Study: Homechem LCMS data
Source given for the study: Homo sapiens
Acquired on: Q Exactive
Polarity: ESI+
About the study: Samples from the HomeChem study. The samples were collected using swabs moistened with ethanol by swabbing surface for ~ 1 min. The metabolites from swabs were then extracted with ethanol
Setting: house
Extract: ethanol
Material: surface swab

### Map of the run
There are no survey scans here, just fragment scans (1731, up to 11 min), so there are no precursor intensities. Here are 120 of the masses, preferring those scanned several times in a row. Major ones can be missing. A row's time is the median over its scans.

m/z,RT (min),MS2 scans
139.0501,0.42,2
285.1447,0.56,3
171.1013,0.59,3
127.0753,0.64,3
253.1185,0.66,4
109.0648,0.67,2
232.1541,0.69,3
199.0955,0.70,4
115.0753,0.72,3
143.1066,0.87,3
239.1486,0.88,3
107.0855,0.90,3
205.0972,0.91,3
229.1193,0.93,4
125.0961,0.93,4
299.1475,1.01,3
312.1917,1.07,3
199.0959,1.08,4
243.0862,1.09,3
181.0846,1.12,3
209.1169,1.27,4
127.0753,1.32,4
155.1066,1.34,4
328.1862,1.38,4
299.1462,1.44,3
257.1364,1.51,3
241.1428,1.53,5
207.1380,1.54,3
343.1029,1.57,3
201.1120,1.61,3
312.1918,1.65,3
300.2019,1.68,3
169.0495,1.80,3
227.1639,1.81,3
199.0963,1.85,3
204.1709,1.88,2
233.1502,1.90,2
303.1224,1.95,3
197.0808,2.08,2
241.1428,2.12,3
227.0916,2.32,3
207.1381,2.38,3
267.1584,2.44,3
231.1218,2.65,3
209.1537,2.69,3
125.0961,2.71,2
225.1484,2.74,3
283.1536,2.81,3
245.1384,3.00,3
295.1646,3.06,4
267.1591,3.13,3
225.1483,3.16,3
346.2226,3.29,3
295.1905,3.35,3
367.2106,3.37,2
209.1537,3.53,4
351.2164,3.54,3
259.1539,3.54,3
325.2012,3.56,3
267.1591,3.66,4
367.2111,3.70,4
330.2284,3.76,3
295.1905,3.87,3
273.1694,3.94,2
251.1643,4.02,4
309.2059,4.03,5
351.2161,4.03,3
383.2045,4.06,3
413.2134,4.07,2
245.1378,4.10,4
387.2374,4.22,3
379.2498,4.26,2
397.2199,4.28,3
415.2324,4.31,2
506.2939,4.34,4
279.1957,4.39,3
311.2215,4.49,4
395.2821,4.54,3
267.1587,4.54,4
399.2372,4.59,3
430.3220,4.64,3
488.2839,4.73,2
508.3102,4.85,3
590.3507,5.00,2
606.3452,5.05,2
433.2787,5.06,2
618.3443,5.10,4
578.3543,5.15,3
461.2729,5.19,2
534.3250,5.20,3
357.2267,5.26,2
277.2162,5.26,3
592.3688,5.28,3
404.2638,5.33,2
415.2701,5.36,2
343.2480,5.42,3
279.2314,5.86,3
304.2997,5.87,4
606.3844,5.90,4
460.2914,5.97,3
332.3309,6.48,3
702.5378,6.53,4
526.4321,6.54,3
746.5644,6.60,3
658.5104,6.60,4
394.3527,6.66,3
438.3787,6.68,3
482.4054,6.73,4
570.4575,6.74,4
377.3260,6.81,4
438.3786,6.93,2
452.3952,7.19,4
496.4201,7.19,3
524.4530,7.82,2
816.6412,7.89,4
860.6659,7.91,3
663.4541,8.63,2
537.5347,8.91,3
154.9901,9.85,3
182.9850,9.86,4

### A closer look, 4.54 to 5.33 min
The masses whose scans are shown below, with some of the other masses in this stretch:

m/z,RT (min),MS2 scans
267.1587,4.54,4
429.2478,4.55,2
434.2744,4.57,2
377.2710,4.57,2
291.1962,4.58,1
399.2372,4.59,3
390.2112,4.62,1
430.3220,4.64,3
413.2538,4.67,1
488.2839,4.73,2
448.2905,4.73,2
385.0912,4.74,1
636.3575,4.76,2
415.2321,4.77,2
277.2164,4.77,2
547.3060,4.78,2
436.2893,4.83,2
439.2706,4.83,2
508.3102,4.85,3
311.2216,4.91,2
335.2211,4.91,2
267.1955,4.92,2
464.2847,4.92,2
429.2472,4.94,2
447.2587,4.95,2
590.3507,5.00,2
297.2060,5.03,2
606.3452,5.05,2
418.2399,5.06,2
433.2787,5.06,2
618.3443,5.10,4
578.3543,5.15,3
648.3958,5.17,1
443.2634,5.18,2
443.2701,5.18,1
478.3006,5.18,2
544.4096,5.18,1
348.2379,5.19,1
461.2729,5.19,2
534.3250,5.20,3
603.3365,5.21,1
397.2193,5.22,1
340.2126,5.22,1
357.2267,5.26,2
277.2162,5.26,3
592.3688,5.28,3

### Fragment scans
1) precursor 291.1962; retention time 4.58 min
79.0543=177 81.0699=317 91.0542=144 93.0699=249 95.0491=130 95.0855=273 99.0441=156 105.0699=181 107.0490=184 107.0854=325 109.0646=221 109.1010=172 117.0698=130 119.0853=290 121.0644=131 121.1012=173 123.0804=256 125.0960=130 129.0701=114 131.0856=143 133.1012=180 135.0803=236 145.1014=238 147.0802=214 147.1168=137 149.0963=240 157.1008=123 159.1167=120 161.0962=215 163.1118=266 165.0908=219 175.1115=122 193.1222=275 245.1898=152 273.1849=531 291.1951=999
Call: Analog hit: 8-[3-oxo-2-[(E)-pent-2-enyl]cyclopenten-1-yl]octanoic acid | CCC=CCC1=C(CCCCCCCC(=O)O)CCC1=O | [M+H]+ | delta -2.0157 | -H2. Formula C18H26O3, [M+H]+. Most simply two fewer hydrogens (one more ring or double bond), position undetermined. The scaffold is a hypothesis.
Assigned peaks:
79.0543 C6H7+
81.0699 C6H9+
91.0542 C7H7+
93.0699 C7H9+
95.0491 C6H7O+
95.0855 C7H11+
105.0699 C8H9+
107.0490 C7H7O+
107.0854 C8H11+
109.0646 C7H9O+
109.1010 C8H13+
117.0698 C9H9+
119.0853 C9H11+
121.0644 C8H9O+
121.1012 C9H13+
123.0804 C8H11O+
129.0701 C10H9+
131.0856 C10H11+
133.1012 C10H13+
145.1014 C11H13+
147.0802 C10H11O+
147.1168 C11H15+
149.0963 C10H13O+
157.1008 C12H13+
159.1167 C12H15+
161.0962 C11H13O+
163.1118 C11H15O+
175.1115 C12H15O+
245.1898 C17H25O+ (loss of CH2O2)
273.1849 C18H25O2+ (loss of H2O)
291.1951 C18H27O3+ (precursor)

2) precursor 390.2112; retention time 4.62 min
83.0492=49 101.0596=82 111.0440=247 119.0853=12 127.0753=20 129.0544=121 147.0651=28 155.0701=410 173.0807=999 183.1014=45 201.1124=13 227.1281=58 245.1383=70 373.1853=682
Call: C18H32NO8+; most likely C18H28O8 as [M+NH4]+. No structure assigned. Class: Carboxylic acids and derivatives.
Assigned peaks:
83.0492 C5H7O+
101.0596 C5H9O2+
111.0440 C6H7O2+
129.0544 C6H9O3+
155.0701 C8H11O3+
173.0807 C8H13O4+
183.1014 C10H15O3+
227.1281 C12H19O4+
245.1383 C12H21O5+
373.1853 C18H29O8+ (loss of NH3)
Possible structures for C18H28O8 [M+NH4]+ (probability):
O=C1CCCCC(=O)OCCOC(=O)CCCCC(=O)OCCCCO1 (in silico), p=11%
not listed, p=89%

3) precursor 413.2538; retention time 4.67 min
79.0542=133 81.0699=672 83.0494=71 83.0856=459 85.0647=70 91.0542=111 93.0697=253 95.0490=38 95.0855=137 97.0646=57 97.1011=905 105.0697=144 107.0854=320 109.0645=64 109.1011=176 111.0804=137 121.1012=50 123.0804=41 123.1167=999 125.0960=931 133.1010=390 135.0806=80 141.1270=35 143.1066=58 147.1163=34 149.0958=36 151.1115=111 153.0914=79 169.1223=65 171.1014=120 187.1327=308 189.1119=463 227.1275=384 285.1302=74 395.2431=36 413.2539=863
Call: Ion formula probably C22H37O7+.
Assigned peaks:
79.0542 C6H7+
81.0699 C6H9+
83.0494 C5H7O+
83.0856 C6H11+
85.0647 C5H9O+
91.0542 C7H7+
93.0697 C7H9+
95.0855 C7H11+
97.0646 C6H9O+
97.1011 C7H13+
105.0697 C8H9+
107.0854 C8H11+
109.0645 C7H9O+
109.1011 C8H13+
111.0804 C7H11O+
121.1012 C9H13+
123.0804 C8H11O+
123.1167 C9H15+
133.1010 C10H13+
143.1066 C8H15O2+
151.1115 C10H15O+
153.0914 C9H13O2+
169.1223 C10H17O2+
171.1014 C9H15O3+
187.1327 C10H19O3+
189.1119 C9H17O4+
227.1275 C12H19O4+
413.2539 C22H37O7+ (precursor)

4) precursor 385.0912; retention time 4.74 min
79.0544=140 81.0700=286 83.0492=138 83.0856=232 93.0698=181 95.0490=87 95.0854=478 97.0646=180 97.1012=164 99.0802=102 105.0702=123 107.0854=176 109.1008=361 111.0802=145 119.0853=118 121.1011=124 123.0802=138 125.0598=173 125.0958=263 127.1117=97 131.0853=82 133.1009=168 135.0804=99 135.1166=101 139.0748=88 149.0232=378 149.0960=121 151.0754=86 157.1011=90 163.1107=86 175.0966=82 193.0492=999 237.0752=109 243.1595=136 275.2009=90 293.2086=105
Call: The ion at 193.0492 would be the monomer if this is a proton-bound dimer. Formula candidates: C20H17O8+ 0.83; C12H21N2O10S+ 0.14. Under C20H17O8+: fragments: 237.0752 C12H13O5+, 193.0492 C10H9O4+, 157.1011 C12H13+, 151.0754 C9H11O2+, 149.0232 C8H5O3+, 139.0748 C8H11O2+, 131.0853 C10H11+, 125.0598 C7H9O2+, 123.0802 C8H11O+, 119.0853 C9H11+, 107.0854 C8H11+, 105.0702 C8H9+, 97.0646 C6H9O+, 95.0490 C6H7O+, 93.0698 C7H9+, 83.0492 C5H7O+, 81.0700 C6H9+, 79.0544 C6H7+.

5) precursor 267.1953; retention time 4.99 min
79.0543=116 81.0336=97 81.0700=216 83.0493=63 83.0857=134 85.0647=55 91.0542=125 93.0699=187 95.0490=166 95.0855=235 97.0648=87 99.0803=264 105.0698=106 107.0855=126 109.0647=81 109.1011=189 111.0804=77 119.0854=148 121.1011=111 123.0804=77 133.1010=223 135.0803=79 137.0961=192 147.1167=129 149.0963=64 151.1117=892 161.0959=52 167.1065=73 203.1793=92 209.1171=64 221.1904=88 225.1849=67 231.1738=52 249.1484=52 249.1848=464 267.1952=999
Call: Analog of FA 18:3;O; mass difference -28.0313, -C2H4. Likely C16H26O3, observed as [M+H]+. The formula is firmer than the structure.
Assigned peaks:
79.0543 C6H7+
81.0336 C5H5O+
81.0700 C6H9+
83.0493 C5H7O+
83.0857 C6H11+
91.0542 C7H7+
93.0699 C7H9+
95.0490 C6H7O+
95.0855 C7H11+
97.0648 C6H9O+
99.0803 C6H11O+
105.0698 C8H9+
107.0855 C8H11+
109.0647 C7H9O+
109.1011 C8H13+
111.0804 C7H11O+
119.0854 C9H11+
121.1011 C9H13+
123.0804 C8H11O+
133.1010 C10H13+
137.0961 C9H13O+
147.1167 C11H15+
151.1117 C10H15O+
221.1904 C15H25O+ (loss of CH2O2)
231.1738 C16H23O+ (loss of 2 H2O)
249.1848 C16H25O2+ (loss of H2O)
267.1952 C16H27O3+ (precursor)

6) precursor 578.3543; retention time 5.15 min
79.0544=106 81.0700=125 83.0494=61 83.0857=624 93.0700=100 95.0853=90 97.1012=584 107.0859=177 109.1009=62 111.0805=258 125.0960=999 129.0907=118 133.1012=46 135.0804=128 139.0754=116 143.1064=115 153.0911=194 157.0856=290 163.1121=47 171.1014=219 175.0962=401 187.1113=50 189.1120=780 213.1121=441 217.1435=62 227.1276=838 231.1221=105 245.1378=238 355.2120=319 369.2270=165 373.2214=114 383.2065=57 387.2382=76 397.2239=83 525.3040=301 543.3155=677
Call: Ion formula probably C28H52NO11+.
Assigned peaks:
79.0544 C6H7+
81.0700 C6H9+
83.0494 C5H7O+
83.0857 C6H11+
93.0700 C7H9+
95.0853 C7H11+
97.1012 C7H13+
107.0859 C8H11+
109.1009 C8H13+
111.0805 C7H11O+
129.0907 C7H13O2+
133.1012 C10H13+
139.0754 C8H11O2+
143.1064 C8H15O2+
153.0911 C9H13O2+
157.0856 C8H13O3+
163.1121 C11H15O+
171.1014 C9H15O3+
175.0962 C8H15O4+
187.1113 C13H15O+
189.1120 C9H17O4+
213.1121 C11H17O4+
217.1435 C11H21O4+
227.1276 C12H19O4+
231.1221 C11H19O5+
245.1378 C12H21O5+
355.2120 C19H31O6+
369.2270 C20H33O6+
373.2214 C19H33O7+
387.2382 C20H35O7+
525.3040 C28H45O9+ (loss of 2 H2O + NH3)
543.3155 C28H47O10+ (loss of H2O + NH3)

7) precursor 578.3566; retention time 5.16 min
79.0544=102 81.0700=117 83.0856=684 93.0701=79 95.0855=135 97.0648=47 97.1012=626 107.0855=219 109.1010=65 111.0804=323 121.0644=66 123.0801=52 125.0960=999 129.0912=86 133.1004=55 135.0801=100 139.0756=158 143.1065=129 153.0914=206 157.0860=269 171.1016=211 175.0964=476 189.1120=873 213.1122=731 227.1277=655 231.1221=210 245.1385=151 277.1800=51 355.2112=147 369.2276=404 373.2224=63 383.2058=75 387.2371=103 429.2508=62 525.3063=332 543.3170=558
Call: Ion formula probably C28H52NO11+.
Assigned peaks:
79.0544 C6H7+
81.0700 C6H9+
83.0856 C6H11+
93.0701 C7H9+
95.0855 C7H11+
97.0648 C6H9O+
97.1012 C7H13+
107.0855 C8H11+
109.1010 C8H13+
111.0804 C7H11O+
121.0644 C8H9O+
123.0801 C8H11O+
129.0912 C7H13O2+
133.1004 C10H13+
139.0756 C8H11O2+
143.1065 C8H15O2+
153.0914 C9H13O2+
157.0860 C8H13O3+
171.1016 C9H15O3+
175.0964 C8H15O4+
189.1120 C9H17O4+
213.1122 C11H17O4+
227.1277 C12H19O4+
231.1221 C11H19O5+
245.1385 C12H21O5+
277.1800 C17H25O3+
355.2112 C19H31O6+
369.2276 C20H33O6+
373.2224 C19H33O7+
387.2371 C20H35O7+
525.3063 C28H45O9+ (loss of 2 H2O + NH3)
543.3170 C28H47O10+ (loss of H2O + NH3)

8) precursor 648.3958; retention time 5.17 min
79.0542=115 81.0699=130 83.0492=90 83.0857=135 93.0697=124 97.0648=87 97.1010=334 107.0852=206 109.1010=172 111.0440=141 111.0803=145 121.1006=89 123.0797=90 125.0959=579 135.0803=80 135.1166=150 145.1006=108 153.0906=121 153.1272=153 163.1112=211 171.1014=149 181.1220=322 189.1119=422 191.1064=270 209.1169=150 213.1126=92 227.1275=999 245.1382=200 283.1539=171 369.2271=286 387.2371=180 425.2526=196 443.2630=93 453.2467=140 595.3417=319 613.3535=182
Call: C32H58NO12+; most likely C32H54O12 as [M+NH4]+. No structure assigned.
Assigned peaks:
79.0542 C6H7+
81.0699 C6H9+
83.0492 C5H7O+
83.0857 C6H11+
93.0697 C7H9+
97.0648 C6H9O+
97.1010 C7H13+
107.0852 C8H11+
109.1010 C8H13+
111.0440 C6H7O2+
111.0803 C7H11O+
121.1006 C9H13+
123.0797 C8H11O+
135.1166 C10H15+
145.1006 C11H13+
153.0906 C9H13O2+
153.1272 C10H17O+
163.1112 C11H15O+
171.1014 C9H15O3+
181.1220 C11H17O2+
189.1119 C9H17O4+
191.1064 C12H15O2+
209.1169 C12H17O3+
213.1126 C11H17O4+
227.1275 C12H19O4+
245.1382 C12H21O5+
283.1539 C15H23O5+
369.2271 C20H33O6+
387.2371 C20H35O7+
425.2526 C23H37O7+
443.2630 C23H39O8+

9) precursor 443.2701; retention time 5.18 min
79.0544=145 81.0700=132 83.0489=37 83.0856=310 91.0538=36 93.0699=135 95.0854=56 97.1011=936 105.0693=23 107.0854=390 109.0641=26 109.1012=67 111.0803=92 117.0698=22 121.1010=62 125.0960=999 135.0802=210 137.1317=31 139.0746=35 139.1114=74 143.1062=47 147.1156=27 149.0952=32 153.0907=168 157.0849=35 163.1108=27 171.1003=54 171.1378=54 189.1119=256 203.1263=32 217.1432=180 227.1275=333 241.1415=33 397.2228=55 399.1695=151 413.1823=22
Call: Low-mass fragments fit 171.1378 C10H19O2+, 121.1010 C9H13+, 111.0803 C7H11O+, 109.1012 C8H13+, 107.0854 C8H11+, 97.1011 C7H13+, 95.0854 C7H11+, 93.0699 C7H9+, 83.0856 C6H11+, 81.0700 C6H9+, 79.0544 C6H7+. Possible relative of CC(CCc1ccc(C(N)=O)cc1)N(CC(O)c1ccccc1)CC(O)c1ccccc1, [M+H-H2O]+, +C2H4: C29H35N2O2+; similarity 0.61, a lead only.

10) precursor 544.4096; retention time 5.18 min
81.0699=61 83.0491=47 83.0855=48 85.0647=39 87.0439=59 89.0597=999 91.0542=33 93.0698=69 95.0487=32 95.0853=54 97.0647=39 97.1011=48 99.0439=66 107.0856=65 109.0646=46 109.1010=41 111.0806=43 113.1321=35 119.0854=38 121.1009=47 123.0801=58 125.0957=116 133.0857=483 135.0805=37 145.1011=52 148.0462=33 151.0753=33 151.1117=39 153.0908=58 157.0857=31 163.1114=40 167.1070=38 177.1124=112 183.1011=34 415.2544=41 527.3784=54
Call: Low-mass fragments fit 145.1011 C11H13+, 133.0857 C6H13O3+, 107.0856 C8H11+, 99.0439 C5H7O2+, 95.0853 C7H11+, 93.0698 C7H9+, 89.0597 C4H9O2+, 87.0439 C4H7O2+, 81.0699 C6H9+. Possible markers: 133.0857 (polyethylene glycol unit), 89.0597 (polyethylene glycol unit).

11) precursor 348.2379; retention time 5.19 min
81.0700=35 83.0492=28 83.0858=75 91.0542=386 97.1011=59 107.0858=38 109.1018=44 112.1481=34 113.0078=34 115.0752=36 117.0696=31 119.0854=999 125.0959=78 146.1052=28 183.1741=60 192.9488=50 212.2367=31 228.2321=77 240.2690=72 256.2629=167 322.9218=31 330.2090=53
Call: Ion formula probably C17H34NO6+. This scan alone may not settle the call.
Assigned peaks:
83.0858 C6H11+
91.0542 C7H7+
97.1011 C7H13+
109.1018 C8H13+
119.0854 C9H11+
183.1741 C12H23O+
228.2321 C14H30NO+

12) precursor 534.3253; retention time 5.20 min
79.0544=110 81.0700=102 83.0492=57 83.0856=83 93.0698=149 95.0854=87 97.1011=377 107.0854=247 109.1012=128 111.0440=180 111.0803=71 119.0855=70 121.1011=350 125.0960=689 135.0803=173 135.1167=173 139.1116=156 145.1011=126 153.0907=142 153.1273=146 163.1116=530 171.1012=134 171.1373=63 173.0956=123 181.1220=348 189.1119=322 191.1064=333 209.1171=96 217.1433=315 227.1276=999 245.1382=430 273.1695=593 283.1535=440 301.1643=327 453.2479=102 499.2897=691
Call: Losses from the precursor: H2O + NH3 to 499.2897. Low-mass fragments fit 163.1116 C11H15O+, 153.1273 C10H17O+, 145.1011 C11H13+, 139.1116 C9H15O+, 135.1167 C10H15+, 121.1011 C9H13+, 119.0855 C9H11+, 111.0803 C7H11O+, 111.0440 C6H7O2+, 109.1012 C8H13+, 107.0854 C8H11+, 97.1011 C7H13+, 95.0854 C7H11+, 93.0698 C7H9+, 83.0856 C6H11+, 83.0492 C5H7O+, 81.0700 C6H9+, 79.0544 C6H7+. Formula candidates: C30H48NO5S+ 0.41; C26H48NO10+ 0.17.

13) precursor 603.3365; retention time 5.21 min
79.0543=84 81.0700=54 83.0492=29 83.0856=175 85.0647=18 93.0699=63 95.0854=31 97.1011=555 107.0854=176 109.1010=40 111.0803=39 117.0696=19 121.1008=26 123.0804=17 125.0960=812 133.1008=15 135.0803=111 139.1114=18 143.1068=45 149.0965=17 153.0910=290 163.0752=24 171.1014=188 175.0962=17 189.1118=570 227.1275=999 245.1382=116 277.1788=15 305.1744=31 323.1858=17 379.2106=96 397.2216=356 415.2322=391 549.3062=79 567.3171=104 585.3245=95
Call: Ion formula probably C30H51O12+.
Assigned peaks:
79.0543 C6H7+
81.0700 C6H9+
83.0856 C6H11+
93.0699 C7H9+
97.1011 C7H13+
107.0854 C8H11+
143.1068 C8H15O2+
153.0910 C9H13O2+
171.1014 C9H15O3+
189.1118 C9H17O4+
227.1275 C12H19O4+
245.1382 C12H21O5+
379.2106 C21H31O6+
397.2216 C21H33O7+
415.2322 C21H35O8+
549.3062 C30H45O9+ (loss of 3 H2O)
567.3171 C30H47O10+ (loss of 2 H2O)
585.3245 C30H49O11+ (loss of H2O)

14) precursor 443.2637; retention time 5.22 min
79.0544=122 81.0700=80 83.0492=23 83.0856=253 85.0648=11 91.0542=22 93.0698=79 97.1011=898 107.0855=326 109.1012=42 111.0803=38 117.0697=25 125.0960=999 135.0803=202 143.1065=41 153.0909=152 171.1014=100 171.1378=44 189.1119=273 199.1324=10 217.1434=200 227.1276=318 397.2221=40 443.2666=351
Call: Ion formula probably C23H39O8+.
Assigned peaks:
79.0544 C6H7+
81.0700 C6H9+
83.0856 C6H11+
93.0698 C7H9+
97.1011 C7H13+
107.0855 C8H11+
109.1012 C8H13+
143.1065 C8H15O2+
153.0909 C9H13O2+
171.1014 C9H15O3+
171.1378 C10H19O2+
189.1119 C9H17O4+
217.1434 C11H21O4+
227.1276 C12H19O4+
397.2221 C21H33O7+ (loss of C2H6O)
443.2666 C23H39O8+ (precursor)

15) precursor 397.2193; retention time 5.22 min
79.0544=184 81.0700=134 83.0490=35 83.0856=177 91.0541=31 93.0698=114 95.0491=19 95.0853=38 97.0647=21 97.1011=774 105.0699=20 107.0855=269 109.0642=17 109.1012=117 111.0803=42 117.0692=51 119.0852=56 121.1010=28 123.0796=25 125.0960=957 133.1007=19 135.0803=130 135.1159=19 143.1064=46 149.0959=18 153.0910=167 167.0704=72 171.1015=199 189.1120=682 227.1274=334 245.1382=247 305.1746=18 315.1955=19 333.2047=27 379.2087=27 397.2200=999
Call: Low-mass fragments fit 171.1015 C9H15O3+, 119.0852 C9H11+, 117.0692 C9H9+, 109.1012 C8H13+, 107.0855 C8H11+, 97.1011 C7H13+, 93.0698 C7H9+, 83.0856 C6H11+, 81.0700 C6H9+, 79.0544 C6H7+. Formula candidates: C19H34NaO7+ 0.39.

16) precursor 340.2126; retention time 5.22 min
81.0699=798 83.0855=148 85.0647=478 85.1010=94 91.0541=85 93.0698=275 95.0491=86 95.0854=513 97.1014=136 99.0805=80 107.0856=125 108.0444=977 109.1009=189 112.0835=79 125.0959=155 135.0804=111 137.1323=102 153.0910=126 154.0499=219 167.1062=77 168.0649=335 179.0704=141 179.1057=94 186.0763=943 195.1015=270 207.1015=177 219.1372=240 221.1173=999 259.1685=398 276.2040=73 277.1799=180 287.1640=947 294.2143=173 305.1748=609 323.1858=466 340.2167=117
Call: Ion formula probably C18H30NO5+.
Assigned peaks:
81.0699 C6H9+
83.0855 C6H11+
85.0647 C5H9O+
85.1010 C6H13+
91.0541 C7H7+
93.0698 C7H9+
95.0491 C6H7O+
95.0854 C7H11+
97.1014 C7H13+
99.0805 C6H11O+
107.0856 C8H11+
109.1009 C8H13+
137.1323 C10H17+
153.0910 C9H13O2+
154.0499 C7H8NO3+
167.1062 C10H15O2+
168.0649 C8H10NO3+
179.0704 C10H11O3+
179.1057 C11H15O2+
186.0763 C8H12NO4+
195.1015 C11H15O3+
207.1015 C12H15O3+
219.1372 C14H19O2+
221.1173 C13H17O3+
259.1685 C17H23O2+
277.1799 C17H25O3+ (loss of CH5NO2)
287.1640 C18H23O3+ (loss of 2 H2O + NH3)
305.1748 C18H25O4+ (loss of H2O + NH3)
323.1858 C18H27O5+ (loss of NH3)

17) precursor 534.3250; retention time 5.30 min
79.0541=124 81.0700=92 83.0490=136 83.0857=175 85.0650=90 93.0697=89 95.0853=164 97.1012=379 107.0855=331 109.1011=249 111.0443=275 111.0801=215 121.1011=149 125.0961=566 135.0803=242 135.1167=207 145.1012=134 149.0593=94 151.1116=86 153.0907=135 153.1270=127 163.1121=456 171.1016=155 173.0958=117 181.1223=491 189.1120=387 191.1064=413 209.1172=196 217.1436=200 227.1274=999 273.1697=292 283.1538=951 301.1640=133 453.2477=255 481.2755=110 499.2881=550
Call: C26H48NO10+; most likely C26H44O10 as [M+NH4]+. No structure assigned. This scan alone may not settle the call.
Assigned peaks:
79.0541 C6H7+
81.0700 C6H9+
83.0490 C5H7O+
83.0857 C6H11+
85.0650 C5H9O+
93.0697 C7H9+
95.0853 C7H11+
97.1012 C7H13+
107.0855 C8H11+
109.1011 C8H13+
111.0443 C6H7O2+
111.0801 C7H11O+
121.1011 C9H13+
135.1167 C10H15+
145.1012 C11H13+
149.0593 C9H9O2+
151.1116 C10H15O+
153.0907 C9H13O2+
153.1270 C10H17O+
163.1121 C11H15O+
171.1016 C9H15O3+
173.0958 C12H13O+
181.1223 C11H17O2+
189.1120 C9H17O4+
191.1064 C12H15O2+
209.1172 C12H17O3+
217.1436 C11H21O4+
227.1274 C12H19O4+
273.1697 C14H25O5+
283.1538 C15H23O5+
301.1640 C15H25O6+
453.2477 C24H37O8+
499.2881 C26H43O9+ (loss of H2O + NH3)

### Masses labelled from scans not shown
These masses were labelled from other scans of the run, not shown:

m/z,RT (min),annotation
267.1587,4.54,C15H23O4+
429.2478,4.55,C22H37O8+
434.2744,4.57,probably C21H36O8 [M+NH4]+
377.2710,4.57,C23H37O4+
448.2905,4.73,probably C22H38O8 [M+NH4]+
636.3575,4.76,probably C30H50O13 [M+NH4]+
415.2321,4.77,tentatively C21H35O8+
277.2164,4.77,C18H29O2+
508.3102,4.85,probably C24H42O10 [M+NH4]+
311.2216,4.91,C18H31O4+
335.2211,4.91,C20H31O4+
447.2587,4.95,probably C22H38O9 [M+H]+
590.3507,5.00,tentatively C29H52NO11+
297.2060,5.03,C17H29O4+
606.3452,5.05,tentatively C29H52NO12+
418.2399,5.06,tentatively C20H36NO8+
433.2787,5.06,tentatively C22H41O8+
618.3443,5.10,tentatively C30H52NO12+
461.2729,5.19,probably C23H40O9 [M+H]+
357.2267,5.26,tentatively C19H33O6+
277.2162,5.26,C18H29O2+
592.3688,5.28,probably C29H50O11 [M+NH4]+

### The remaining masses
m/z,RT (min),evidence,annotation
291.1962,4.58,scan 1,probably C18H26O3 [M+H]+
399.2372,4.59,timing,probably [M+H-H2O]+ of the molecule that gives 434.2744 (C21H36O8)
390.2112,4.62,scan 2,probably C18H28O8 [M+NH4]+
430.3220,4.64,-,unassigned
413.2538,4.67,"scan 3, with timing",probably [M+H-H2O]+ of the molecule that gives 448.2905 (C22H38O8)
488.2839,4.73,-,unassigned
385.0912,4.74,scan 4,unassigned
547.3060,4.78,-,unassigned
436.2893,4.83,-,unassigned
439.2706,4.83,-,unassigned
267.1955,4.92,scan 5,probably C16H26O3 [M+H]+
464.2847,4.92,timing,probably [M+NH4]+ of the molecule that gives 447.2587 (C22H38O9)
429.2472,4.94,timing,probably [M+H-H2O]+ of the molecule that gives 447.2587 (C22H38O9)
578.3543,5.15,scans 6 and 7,tentatively C28H52NO11+
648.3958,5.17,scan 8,probably C32H54O12 [M+NH4]+
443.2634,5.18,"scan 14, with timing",probably [M+H-H2O]+ of the molecule that gives 461.2729 (C23H40O9)
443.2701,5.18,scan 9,unassigned
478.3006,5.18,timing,probably [M+NH4]+ of the molecule that gives 461.2729 (C23H40O9)
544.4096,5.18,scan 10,unassigned
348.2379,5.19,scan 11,tentatively C17H34NO6+
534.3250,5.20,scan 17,probably C26H44O10 [M+NH4]+
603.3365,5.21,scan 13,tentatively C30H51O12+
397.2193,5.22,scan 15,unassigned
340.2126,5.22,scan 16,tentatively C18H30NO5+

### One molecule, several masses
- At 4.57 min, 2 masses probably come from one molecule, C21H36O8: 434.2744 [M+NH4]+ and 399.2372 [M+H-H2O]+.
- At 4.73 min, 2 masses probably come from one molecule, C22H38O8: 448.2905 [M+NH4]+ and 413.2538 [M+H-H2O]+.
- At 4.95 min, 3 masses probably come from one molecule, C22H38O9: 447.2587 [M+H]+, 464.2847 [M+NH4]+ and 429.2472 [M+H-H2O]+.
- At 5.19 min, 3 masses probably come from one molecule, C23H40O9: 461.2729 [M+H]+, 478.3006 [M+NH4]+ and 443.2634 [M+H-H2O]+.